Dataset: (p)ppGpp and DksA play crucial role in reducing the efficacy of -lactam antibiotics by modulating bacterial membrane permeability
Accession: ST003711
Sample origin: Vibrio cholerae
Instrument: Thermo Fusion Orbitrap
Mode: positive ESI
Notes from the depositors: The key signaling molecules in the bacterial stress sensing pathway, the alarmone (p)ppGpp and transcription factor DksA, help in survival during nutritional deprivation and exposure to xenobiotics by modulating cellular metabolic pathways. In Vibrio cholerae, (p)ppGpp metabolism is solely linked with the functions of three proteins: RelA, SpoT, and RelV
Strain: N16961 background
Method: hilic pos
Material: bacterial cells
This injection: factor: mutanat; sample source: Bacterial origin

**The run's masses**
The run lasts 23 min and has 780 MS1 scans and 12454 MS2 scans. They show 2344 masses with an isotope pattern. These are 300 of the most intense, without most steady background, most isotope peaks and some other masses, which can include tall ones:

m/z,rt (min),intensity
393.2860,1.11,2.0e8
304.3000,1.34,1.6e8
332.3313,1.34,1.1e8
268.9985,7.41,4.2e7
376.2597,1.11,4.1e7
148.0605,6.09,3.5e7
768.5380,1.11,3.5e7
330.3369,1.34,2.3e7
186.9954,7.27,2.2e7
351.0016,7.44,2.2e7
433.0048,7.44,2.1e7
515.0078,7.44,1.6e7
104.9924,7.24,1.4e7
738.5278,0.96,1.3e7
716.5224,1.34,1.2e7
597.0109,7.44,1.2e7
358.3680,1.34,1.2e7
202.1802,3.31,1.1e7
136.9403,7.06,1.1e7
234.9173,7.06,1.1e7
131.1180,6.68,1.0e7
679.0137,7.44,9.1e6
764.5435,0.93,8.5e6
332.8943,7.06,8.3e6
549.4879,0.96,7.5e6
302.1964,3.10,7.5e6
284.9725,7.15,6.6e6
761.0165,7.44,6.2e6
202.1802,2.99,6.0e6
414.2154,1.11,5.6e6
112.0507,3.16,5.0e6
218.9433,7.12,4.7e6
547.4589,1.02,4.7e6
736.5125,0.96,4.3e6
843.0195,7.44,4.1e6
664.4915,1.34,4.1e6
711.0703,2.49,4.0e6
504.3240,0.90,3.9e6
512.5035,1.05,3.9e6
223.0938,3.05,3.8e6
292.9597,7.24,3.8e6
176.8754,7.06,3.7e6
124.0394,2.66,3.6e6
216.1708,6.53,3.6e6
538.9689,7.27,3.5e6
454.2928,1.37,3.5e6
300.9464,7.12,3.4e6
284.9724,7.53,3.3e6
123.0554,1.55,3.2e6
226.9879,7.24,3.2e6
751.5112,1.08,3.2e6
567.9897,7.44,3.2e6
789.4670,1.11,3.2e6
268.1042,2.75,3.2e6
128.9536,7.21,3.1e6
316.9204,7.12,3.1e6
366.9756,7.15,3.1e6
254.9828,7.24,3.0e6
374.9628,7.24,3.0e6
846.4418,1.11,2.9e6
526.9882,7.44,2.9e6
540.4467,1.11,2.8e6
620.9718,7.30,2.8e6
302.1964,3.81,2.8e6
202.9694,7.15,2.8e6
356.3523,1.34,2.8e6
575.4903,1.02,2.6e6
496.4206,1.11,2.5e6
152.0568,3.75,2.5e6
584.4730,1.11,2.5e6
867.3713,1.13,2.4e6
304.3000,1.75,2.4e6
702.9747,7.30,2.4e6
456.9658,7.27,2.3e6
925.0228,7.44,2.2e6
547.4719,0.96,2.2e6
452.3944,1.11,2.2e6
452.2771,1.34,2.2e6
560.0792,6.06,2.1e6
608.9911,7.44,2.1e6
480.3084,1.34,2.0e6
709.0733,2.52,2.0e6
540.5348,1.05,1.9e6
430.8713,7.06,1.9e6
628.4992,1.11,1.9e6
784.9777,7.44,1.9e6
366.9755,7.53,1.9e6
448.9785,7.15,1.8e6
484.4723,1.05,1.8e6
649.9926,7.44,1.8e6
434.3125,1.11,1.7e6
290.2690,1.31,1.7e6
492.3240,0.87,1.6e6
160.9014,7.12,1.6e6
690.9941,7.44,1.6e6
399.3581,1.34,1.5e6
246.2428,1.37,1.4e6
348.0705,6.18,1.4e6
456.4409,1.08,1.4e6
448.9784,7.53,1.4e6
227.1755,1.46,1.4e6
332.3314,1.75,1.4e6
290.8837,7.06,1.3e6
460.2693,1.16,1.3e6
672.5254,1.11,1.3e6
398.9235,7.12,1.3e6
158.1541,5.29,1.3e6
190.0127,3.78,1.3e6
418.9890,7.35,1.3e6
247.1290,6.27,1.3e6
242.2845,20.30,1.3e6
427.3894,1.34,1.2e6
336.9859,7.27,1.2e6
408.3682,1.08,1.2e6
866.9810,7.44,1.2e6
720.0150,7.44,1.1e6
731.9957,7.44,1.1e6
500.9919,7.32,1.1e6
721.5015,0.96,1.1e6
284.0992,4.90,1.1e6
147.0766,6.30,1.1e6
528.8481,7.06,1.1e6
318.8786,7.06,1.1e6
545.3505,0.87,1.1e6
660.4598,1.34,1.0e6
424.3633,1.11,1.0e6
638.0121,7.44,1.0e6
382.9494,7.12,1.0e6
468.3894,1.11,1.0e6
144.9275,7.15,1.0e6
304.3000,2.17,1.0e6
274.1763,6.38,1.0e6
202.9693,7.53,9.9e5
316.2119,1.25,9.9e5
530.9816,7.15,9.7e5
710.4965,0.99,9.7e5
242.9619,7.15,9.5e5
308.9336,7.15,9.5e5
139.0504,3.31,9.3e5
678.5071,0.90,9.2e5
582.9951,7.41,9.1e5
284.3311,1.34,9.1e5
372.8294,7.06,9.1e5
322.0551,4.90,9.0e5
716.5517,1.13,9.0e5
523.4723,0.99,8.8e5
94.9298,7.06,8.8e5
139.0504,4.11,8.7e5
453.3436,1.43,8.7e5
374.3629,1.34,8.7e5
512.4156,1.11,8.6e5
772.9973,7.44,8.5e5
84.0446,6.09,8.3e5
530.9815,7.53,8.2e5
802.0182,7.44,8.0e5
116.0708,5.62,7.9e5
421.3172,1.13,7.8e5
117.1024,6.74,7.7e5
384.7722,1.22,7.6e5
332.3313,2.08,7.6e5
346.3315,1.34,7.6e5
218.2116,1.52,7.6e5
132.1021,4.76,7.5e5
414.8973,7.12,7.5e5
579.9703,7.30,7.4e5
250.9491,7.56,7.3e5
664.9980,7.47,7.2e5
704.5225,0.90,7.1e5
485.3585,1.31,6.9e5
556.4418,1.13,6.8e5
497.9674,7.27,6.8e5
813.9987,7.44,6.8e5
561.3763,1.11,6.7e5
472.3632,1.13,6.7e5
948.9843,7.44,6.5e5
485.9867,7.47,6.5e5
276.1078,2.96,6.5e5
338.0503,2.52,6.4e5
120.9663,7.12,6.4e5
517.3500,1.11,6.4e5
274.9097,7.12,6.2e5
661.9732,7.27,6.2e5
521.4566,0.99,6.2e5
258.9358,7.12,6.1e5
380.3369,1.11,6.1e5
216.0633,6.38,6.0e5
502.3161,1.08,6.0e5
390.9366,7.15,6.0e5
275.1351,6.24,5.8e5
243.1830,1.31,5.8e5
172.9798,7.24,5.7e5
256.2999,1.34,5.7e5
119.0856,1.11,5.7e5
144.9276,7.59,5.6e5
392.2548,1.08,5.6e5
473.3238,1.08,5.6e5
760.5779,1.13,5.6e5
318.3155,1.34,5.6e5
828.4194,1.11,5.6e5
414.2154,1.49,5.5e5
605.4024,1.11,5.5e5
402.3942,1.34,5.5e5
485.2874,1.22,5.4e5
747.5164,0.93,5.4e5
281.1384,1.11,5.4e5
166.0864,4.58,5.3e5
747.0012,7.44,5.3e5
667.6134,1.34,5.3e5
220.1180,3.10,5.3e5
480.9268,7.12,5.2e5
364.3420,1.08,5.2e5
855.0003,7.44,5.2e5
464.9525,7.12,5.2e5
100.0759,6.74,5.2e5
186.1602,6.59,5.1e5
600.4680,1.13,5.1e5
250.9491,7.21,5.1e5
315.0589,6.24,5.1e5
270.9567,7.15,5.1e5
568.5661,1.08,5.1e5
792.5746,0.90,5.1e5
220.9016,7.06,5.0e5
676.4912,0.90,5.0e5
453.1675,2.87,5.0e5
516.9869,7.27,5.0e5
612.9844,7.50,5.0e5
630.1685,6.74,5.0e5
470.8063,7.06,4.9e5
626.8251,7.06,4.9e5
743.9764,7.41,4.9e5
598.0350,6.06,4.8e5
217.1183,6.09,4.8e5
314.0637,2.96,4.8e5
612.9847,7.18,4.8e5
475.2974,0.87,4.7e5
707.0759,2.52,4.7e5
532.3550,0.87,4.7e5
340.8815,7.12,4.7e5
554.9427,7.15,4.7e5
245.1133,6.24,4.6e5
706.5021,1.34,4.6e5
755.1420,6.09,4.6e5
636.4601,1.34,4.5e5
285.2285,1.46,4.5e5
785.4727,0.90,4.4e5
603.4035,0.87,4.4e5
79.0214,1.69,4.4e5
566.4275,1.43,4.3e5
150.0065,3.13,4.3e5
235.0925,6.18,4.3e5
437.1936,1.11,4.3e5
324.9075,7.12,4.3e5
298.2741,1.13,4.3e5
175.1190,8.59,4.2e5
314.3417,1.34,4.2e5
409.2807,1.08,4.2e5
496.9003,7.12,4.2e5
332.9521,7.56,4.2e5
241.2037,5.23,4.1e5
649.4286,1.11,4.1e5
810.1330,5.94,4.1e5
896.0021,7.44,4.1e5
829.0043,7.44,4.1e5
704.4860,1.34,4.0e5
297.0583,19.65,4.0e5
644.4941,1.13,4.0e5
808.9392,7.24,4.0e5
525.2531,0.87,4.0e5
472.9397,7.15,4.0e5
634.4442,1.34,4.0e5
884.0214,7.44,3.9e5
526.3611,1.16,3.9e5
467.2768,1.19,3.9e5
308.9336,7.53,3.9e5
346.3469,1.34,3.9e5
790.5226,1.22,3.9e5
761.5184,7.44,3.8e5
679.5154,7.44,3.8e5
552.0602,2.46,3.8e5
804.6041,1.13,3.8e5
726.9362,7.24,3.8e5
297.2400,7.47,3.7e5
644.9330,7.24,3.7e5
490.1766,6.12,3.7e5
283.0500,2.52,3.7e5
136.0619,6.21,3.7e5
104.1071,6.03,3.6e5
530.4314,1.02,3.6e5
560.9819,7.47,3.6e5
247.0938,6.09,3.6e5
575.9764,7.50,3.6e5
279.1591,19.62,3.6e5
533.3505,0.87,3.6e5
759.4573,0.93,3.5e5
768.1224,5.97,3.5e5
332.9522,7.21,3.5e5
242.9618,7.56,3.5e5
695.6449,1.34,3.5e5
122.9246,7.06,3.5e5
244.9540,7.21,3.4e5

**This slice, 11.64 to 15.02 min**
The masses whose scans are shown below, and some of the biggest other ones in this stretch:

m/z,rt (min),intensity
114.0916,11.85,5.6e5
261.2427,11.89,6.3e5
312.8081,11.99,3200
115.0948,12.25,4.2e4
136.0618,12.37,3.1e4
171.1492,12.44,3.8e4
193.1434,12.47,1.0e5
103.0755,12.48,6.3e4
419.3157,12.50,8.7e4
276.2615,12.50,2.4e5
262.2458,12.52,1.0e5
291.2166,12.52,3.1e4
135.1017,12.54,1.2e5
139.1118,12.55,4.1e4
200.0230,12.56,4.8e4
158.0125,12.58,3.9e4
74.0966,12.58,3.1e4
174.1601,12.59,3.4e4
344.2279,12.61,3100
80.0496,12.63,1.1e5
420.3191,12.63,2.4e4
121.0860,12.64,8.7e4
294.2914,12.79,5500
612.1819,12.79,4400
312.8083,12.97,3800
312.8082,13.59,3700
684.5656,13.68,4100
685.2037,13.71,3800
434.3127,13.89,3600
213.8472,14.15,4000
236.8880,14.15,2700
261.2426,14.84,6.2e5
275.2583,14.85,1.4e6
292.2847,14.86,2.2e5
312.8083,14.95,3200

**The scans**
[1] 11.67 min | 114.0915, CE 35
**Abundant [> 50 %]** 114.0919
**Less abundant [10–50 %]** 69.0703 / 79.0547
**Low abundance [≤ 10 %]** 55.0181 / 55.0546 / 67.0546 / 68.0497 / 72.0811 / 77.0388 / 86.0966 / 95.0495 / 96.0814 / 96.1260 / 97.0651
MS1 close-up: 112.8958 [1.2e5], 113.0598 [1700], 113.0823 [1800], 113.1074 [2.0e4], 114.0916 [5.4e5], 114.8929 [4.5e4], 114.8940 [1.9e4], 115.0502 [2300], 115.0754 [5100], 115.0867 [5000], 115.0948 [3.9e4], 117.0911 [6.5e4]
Composition C6H12NO+; not identified further. (p = 1.00).
Annotated peaks:
55.0181 = C3H3O+ (loss of C3H9N)
55.0546 = C4H7+ (loss of C2H5NO)
67.0546 = C5H7+ (loss of CH5NO)
68.0497 = C4H6N+ (loss of C2H6O)
69.0703 = C5H9+ (loss of CH3NO)
72.0811 = C4H10N+ (loss of C2H2O)
79.0547 = C6H7+ (loss of H2O + NH3)
86.0966 = C5H12N+ (loss of CO)
96.0814 = C6H10N+ (loss of H2O)
97.0651 = C6H9O+ (loss of NH3)
114.0919 = C6H12NO+ (precursor)

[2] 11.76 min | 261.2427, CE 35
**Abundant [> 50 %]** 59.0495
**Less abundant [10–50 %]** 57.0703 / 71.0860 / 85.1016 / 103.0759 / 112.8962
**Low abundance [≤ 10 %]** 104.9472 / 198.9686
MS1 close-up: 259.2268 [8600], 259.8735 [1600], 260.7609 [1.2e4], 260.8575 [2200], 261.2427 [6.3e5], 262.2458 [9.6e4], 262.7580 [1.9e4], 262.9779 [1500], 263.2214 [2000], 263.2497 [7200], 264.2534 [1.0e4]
Ion C15H33O3+, likely [M+H]+ of C15H32O3; structure open. (p = 0.97).
Annotated peaks:
57.0703 = C4H9+
59.0495 = C3H7O+
71.0860 = C5H11+
85.1016 = C6H13+
103.0759 = C5H11O2+
Candidates for C15H32O3 [M+H]+, with the chance of each:
1-[2-(2-methoxyethoxy)ethoxy]decane, CCCCCCCCCCOCCOCCOC (45%)
not listed (55%)

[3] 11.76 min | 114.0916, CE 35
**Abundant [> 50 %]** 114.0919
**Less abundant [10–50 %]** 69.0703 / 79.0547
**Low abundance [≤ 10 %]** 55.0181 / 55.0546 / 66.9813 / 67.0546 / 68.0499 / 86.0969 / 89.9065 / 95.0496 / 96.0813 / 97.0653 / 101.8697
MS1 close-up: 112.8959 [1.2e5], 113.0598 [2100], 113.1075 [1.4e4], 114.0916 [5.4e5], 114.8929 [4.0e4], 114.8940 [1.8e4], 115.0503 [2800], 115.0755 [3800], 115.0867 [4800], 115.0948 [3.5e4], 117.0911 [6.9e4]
Composition C6H12NO+; not identified further. (p = 1.00).
Annotated peaks:
55.0181 = C3H3O+ (loss of C3H9N)
55.0546 = C4H7+ (loss of C2H5NO)
67.0546 = C5H7+ (loss of CH5NO)
68.0499 = C4H6N+ (loss of C2H6O)
69.0703 = C5H9+ (loss of CH3NO)
79.0547 = C6H7+ (loss of H2O + NH3)
86.0969 = C5H12N+ (loss of CO)
96.0813 = C6H10N+ (loss of H2O)
97.0653 = C6H9O+ (loss of NH3)
114.0919 = C6H12NO+ (precursor)

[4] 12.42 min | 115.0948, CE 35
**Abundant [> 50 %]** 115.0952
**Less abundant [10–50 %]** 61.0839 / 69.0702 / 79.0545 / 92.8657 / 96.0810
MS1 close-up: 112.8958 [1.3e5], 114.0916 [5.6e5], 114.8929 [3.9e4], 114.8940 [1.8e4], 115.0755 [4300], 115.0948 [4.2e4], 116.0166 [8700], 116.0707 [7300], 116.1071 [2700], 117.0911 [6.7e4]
[M+H]+ of C6H11NO; best candidate, uncertain: Caprolactam, OC1=NCCCCC1. What was isolated is the M+1 isotope of that ion. (p = 0.67) The spectrum may be mixed.

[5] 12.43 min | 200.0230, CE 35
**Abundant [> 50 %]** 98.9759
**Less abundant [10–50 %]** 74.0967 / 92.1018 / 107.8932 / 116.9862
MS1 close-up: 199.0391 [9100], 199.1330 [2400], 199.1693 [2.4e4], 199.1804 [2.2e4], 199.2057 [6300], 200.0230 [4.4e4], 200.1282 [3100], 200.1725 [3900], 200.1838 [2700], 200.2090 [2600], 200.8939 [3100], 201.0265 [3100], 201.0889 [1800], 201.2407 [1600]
Likely inorganic or metal-containing ion. This scan alone may not settle the call. (p = 0.78)

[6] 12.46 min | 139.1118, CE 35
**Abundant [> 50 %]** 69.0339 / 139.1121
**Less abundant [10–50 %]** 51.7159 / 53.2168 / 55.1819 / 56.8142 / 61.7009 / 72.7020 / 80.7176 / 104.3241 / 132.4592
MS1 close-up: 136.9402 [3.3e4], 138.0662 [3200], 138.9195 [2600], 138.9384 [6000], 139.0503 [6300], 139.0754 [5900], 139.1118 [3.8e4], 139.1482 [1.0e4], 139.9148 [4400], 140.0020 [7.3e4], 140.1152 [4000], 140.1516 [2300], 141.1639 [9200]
Composition C9H15O+; not identified further. This scan alone may not settle the call.

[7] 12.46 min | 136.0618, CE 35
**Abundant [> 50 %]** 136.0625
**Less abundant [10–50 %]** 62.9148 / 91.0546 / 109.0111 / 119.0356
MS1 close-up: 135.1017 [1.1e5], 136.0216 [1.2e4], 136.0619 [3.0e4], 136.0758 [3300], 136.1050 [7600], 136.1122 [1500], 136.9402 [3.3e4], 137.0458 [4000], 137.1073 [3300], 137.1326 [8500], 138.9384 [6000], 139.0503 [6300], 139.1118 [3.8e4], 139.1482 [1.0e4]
Composition C5H6N5+; not identified further.

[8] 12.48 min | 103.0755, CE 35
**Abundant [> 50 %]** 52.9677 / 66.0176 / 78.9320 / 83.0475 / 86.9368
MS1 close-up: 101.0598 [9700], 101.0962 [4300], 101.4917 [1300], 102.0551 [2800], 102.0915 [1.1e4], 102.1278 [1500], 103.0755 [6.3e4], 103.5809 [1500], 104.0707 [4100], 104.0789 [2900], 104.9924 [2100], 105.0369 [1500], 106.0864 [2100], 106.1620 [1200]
Best ion formula, uncertain: C5H11O2+. May be an in-source fragment. Much of the strong signal is not assigned to this ion.

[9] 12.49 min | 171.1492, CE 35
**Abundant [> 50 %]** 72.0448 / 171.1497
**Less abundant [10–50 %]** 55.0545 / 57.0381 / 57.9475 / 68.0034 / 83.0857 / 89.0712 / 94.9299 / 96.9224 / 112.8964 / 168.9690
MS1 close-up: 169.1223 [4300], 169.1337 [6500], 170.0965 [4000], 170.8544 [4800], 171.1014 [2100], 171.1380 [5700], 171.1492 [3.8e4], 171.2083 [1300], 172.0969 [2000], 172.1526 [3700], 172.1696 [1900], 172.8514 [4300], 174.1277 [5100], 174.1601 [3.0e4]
[M+H]+ of C9H18N2O; best candidate, uncertain: 3-Cyclohexyl-1,1-dimethylurea, CN(C)C(=O)NC1CCCCC1. (p = 0.59).
Annotated peaks:
55.0545 = C4H7+
72.0448 = C3H6NO+ (loss of C6H13N)
83.0857 = C6H11+ (loss of C3H8N2O)
89.0712 = C3H9N2O+ (loss of C6H10)
171.1497 = C9H19N2O+ (precursor)
Candidates for C9H18N2O [M+H]+, with the chance of each:
3-Cyclohexyl-1,1-dimethylurea, CN(C)C(=O)NC1CCCCC1 (59%)
N,N,4,4,6-pentamethyl-5,6-dihydro-1,3-oxazin-2-amine, CC1CC(C)(C)N=C(N(C)C)O1 (5%)
not listed (36%)

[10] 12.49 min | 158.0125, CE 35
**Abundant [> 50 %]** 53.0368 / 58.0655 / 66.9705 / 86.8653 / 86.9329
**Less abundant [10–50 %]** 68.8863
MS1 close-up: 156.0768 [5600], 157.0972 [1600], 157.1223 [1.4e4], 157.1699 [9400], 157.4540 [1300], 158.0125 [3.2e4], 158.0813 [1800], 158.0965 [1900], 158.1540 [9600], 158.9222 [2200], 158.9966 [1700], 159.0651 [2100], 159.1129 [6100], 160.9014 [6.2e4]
Likely inorganic or metal-containing ion. (p = 0.65)

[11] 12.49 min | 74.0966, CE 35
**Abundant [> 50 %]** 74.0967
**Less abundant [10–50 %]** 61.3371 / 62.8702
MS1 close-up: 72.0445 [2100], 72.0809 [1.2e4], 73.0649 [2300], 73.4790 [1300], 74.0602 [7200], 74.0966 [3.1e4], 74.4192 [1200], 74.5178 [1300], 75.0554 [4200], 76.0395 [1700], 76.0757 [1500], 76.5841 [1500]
Composition C4H12N+; not identified further. This scan alone may not settle the call.

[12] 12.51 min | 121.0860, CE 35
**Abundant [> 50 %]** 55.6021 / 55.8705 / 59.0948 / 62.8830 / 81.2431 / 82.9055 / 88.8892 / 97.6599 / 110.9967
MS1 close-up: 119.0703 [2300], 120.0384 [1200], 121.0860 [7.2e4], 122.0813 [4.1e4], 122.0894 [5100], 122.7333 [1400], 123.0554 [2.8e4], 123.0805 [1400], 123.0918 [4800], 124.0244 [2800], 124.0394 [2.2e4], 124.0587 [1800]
Best ion formula, uncertain: C5H13O3+. Much of the strong signal is not assigned to this ion.

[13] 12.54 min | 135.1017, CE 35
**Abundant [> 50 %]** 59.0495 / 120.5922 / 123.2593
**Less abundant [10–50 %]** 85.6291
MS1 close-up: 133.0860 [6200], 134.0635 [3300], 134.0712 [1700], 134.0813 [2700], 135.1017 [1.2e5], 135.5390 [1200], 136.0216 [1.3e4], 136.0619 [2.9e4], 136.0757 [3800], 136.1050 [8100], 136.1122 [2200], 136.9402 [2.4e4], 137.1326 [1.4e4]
Composition C6H15O3+; not identified further. This scan alone may not settle the call. Much of the strong signal is not assigned to this ion.

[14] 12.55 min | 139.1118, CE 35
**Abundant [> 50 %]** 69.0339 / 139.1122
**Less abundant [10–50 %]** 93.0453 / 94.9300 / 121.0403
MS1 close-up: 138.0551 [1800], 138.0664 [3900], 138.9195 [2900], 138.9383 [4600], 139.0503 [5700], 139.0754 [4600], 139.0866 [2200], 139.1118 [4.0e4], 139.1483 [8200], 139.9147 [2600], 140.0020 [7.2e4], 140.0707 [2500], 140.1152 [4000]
Ion C9H15O+, likely [M+H]+ of C9H14O; structure open. This scan alone may not settle the call. (p = 0.77).
Annotated peaks:
69.0339 = C4H5O+ (loss of C5H10)
139.1122 = C9H15O+ (precursor)
Candidates for C9H14O [M+H]+, with the chance of each:
Isophorone, CC1=CC(=O)CC(C)(C)C1 (21%)
nona-2,8-dien-4-one, C=CCCCC(=O)C=CC (6%)
2-pentylfuran, CCCCCc1ccco1 (4%)
nona-1,3-dien-1-one, CCCCCC=CC=C=O (3%)
not listed (66%)

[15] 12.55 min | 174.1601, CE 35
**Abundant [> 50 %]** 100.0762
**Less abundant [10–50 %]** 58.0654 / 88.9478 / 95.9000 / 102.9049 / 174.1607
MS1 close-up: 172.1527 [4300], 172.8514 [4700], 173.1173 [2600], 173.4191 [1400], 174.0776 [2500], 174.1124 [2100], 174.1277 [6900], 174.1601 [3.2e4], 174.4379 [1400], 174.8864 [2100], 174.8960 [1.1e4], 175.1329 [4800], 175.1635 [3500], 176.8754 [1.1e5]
Ion C8H20N3O+, likely [M+H]+ of C8H19N3O; structure open. (p = 0.76). Likely class: Carboxylic acids and derivatives.
Annotated peaks:
58.0654 = C3H8N+
100.0762 = C5H10NO+ (loss of C3H10N2)
174.1607 = C8H20N3O+ (precursor)
Candidates for C8H19N3O [M+H]+, with the chance of each:
N-[3-(3-aminopropylamino)propyl]acetamide, CC(=O)NCCCNCCCN (44%)
4-(3-aminopropylamino)-N-methylbutanamide, CNC(=O)CCCNCCCN (3%)
not listed (53%)

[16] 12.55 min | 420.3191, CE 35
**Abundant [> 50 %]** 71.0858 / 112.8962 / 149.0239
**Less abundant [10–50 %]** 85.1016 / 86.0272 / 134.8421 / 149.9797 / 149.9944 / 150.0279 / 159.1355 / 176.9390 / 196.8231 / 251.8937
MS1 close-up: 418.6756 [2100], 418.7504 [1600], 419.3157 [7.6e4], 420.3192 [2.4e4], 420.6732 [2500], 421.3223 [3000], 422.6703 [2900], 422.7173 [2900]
Composition C26H43O4+; not identified further. What was isolated is the M+1 isotope of that ion.

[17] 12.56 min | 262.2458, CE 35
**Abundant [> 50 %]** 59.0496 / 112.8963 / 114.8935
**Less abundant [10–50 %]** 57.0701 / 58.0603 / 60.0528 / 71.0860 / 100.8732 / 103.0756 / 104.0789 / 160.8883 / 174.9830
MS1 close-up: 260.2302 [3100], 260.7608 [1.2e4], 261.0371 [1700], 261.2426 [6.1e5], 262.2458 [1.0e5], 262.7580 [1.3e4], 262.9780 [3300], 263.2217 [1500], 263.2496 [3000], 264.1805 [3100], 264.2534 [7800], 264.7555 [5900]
Composition C15H33O3+; not identified further. What was isolated is the M+1 isotope of that ion.

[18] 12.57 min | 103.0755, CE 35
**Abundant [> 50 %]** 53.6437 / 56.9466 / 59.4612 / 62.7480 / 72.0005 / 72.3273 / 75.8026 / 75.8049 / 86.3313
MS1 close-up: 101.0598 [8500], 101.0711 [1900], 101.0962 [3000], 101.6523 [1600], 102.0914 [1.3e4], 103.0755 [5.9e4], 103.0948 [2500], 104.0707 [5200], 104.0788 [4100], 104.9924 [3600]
Best ion formula, uncertain: C5H11O2+. This scan alone may not settle the call. Much of the strong signal is not assigned to this ion.

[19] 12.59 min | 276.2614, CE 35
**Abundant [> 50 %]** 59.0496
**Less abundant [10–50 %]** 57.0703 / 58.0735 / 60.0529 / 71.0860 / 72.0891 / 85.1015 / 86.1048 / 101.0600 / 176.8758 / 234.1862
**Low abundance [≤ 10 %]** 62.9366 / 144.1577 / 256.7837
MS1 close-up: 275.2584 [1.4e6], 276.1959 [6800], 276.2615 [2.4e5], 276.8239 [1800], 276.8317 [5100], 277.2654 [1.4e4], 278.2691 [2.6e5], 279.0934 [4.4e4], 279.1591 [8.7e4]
Ion C16H35O3+, likely [M+H]+ of C16H34O3; structure open. What was isolated is the M+1 isotope of that ion. (p = 0.92)

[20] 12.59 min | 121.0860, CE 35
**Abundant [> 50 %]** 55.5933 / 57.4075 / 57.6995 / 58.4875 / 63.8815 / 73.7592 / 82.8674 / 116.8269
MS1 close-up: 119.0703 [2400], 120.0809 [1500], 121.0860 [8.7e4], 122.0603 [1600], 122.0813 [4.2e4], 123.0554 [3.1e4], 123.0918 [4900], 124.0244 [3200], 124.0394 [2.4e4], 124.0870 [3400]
Best ion formula, uncertain: C5H13O3+. This scan alone may not settle the call. Much of the strong signal is not assigned to this ion.

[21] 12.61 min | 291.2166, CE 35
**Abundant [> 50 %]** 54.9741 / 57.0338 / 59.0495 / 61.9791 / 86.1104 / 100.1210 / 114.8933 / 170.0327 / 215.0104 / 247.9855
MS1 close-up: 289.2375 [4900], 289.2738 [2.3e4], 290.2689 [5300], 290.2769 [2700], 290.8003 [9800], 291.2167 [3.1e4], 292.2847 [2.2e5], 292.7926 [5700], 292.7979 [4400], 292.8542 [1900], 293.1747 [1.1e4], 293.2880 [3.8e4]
Best ion formula, uncertain: C15H31O5+. Much of the strong signal is not assigned to this ion.

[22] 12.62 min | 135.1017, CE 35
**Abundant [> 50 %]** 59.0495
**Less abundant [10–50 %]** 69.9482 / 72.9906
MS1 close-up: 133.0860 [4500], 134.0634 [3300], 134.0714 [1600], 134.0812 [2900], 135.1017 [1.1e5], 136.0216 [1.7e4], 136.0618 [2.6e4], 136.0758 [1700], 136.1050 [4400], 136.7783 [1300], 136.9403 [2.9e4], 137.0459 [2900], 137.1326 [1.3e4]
Ion C6H15O3+, likely [M+H]+ of C6H14O3; structure open. (p = 0.83).
Annotated peaks:
59.0495 = C3H7O+ (loss of C3H8O2)
Candidates for C6H14O3 [M+H]+, with the chance of each:
1,2,6-Hexanetriol, OCCCCC(O)CO (35%)
Diglyme, COCCOCCOC (19%)
poly(propylene glycol) macromolecule, CC(O)COC(C)CO (7%)
not listed (39%)

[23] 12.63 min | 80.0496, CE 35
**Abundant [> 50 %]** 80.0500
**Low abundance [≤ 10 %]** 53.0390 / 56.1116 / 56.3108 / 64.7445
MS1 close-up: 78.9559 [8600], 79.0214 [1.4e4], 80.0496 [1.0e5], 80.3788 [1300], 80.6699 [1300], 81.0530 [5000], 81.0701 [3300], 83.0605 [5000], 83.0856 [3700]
Composition C5H6N+; not identified further. This scan alone may not settle the call. (p = 0.98).
Annotated peaks:
53.0390 = C4H5+ (loss of HCN)
80.0500 = C5H6N+ (precursor)

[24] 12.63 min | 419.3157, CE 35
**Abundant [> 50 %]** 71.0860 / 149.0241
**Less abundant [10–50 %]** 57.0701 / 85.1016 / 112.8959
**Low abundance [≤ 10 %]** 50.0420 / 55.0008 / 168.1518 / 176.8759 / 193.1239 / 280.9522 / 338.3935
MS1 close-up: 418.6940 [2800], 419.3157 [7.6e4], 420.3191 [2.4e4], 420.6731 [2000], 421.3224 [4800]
Ranked ion formulas (unconfirmed): C26H43O4+, score 0.80. Under C26H43O4+: fragment formulas: 193.1239 C12H17O2+, 149.0241 C8H5O3+, 85.1016 C6H13+, 71.0860 C5H11+, 57.0701 C4H9+. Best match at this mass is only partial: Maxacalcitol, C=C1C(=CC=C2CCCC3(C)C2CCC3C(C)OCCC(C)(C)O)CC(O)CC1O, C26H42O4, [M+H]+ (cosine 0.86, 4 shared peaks).

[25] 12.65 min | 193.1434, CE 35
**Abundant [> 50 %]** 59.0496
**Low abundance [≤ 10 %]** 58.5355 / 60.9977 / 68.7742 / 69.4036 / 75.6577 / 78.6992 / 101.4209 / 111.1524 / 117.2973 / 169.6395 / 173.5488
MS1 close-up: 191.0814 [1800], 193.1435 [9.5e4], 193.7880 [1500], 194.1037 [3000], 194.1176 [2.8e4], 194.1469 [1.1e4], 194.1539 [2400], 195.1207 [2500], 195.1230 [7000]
Composition C9H21O4+; not identified further. (p = 0.97).
Annotated peaks:
59.0496 = C3H7O+

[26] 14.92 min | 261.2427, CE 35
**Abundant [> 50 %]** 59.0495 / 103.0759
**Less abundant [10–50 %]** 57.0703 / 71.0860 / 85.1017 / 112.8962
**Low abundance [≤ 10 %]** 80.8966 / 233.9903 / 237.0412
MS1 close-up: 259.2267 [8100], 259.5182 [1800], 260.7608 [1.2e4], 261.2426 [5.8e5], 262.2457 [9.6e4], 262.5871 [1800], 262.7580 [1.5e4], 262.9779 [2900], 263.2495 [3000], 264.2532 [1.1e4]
Ion C15H33O3+, likely [M+H]+ of C15H32O3; structure open. (p = 0.97).
Annotated peaks:
57.0703 = C4H9+
59.0495 = C3H7O+
71.0860 = C5H11+
85.1017 = C6H13+
103.0759 = C5H11O2+
Candidates for C15H32O3 [M+H]+, with the chance of each:
1-[2-(2-methoxyethoxy)ethoxy]decane, CCCCCCCCCCOCCOCCOC (45%)
not listed (55%)

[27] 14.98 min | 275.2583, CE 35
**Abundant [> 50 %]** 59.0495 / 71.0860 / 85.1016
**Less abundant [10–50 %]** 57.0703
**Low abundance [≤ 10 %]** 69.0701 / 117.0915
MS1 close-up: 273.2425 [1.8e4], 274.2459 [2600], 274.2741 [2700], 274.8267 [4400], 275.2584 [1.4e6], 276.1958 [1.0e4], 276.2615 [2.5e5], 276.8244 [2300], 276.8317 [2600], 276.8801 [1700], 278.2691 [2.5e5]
Ion C16H35O3+, likely [M+H]+ of C16H34O3; structure open. (p = 0.99).
Annotated peaks:
57.0703 = C4H9+
59.0495 = C3H7O+
69.0701 = C5H9+
71.0860 = C5H11+
85.1016 = C6H13+
117.0915 = C6H13O2+
Candidates for C16H34O3 [M+H]+, with the chance of each:
1-(1-decoxypropan-2-yloxy)propan-2-ol, CCCCCCCCCCOCC(C)OCC(C)O (11%)
CC(C)CCCC(C)CCOCC(C)OCC(C)O (in silico) (8%)
not listed (81%)

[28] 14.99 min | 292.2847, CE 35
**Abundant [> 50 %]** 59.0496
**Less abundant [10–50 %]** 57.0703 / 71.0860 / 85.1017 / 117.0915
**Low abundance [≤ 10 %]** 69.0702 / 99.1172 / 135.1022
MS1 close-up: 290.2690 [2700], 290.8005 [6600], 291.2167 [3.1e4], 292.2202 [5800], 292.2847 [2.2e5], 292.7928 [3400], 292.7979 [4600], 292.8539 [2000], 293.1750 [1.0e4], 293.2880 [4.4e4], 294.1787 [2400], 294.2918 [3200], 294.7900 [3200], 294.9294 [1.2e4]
Ion C16H38NO3+, likely [M+NH4]+ of C16H34O3; structure open. (p = 0.95).
Annotated peaks:
57.0703 = C4H9+
59.0496 = C3H7O+
71.0860 = C5H11+
85.1017 = C6H13+
117.0915 = C6H13O2+
135.1022 = C6H15O3+

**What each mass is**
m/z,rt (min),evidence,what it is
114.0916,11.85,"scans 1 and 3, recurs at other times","C6H12NO+ (perhaps background, or a peak's tail)"
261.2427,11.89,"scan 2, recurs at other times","probably C15H32O3 [M+H]+ (perhaps background, or a peak's tail)"
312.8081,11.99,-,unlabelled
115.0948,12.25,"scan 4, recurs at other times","perhaps an isotope peak of C6H12NO+ (perhaps background, or a peak's tail)"
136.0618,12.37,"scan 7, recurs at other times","probably C5H6N5+ (perhaps background, or a peak's tail)"
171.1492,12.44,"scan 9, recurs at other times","tentatively 3-Cyclohexyl-1,1-dimethylurea, C9H18N2O [M+H]+ (perhaps background, or a peak's tail)"
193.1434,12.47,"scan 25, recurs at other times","C9H21O4+ (perhaps background, or a peak's tail)"
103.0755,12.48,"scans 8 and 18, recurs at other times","tentatively C5H11O2+ (the spectrum may be mixed) (perhaps background, or a peak's tail)"
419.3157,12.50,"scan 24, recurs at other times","unlabelled (perhaps background, or a peak's tail)"
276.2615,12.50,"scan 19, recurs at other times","perhaps an isotope peak of C16H35O3+ (perhaps background, or a peak's tail)"
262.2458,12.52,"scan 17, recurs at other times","perhaps an isotope peak of C15H33O3+ (perhaps background, or a peak's tail)"
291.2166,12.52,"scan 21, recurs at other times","tentatively C15H31O5+ (the spectrum may be mixed) (perhaps background, or a peak's tail)"
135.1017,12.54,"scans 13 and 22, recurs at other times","probably C6H14O3 [M+H]+ (perhaps background, or a peak's tail)"
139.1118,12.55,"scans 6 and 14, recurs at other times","probably C9H14O [M+H]+ (perhaps background, or a peak's tail)"
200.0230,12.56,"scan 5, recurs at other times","probably an inorganic or metal-containing ion (perhaps background, or a peak's tail)"
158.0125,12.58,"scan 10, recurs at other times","probably an inorganic or metal-containing ion (perhaps background, or a peak's tail)"
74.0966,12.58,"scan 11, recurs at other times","probably C4H12N+ (perhaps background, or a peak's tail)"
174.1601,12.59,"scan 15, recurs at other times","probably C8H19N3O [M+H]+ (perhaps background, or a peak's tail)"
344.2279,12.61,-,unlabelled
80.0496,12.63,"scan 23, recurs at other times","probably C5H6N+ (perhaps background, or a peak's tail)"
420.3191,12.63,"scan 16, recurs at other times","perhaps an isotope peak of C26H43O4+ (perhaps background, or a peak's tail)"
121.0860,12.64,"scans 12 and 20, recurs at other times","tentatively C5H13O3+ (the spectrum may be mixed) (perhaps background, or a peak's tail)"
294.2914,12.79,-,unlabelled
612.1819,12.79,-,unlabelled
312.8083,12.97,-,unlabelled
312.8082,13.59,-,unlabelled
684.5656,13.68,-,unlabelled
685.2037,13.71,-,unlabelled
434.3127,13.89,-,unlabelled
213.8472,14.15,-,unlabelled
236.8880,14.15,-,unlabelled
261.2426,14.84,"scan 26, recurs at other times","probably C15H32O3 [M+H]+ (perhaps background, or a peak's tail)"
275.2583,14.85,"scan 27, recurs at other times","probably C16H34O3 [M+H]+ (perhaps background, or a peak's tail)"
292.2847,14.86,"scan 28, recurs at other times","probably C16H34O3 [M+NH4]+ (perhaps background, or a peak's tail)"
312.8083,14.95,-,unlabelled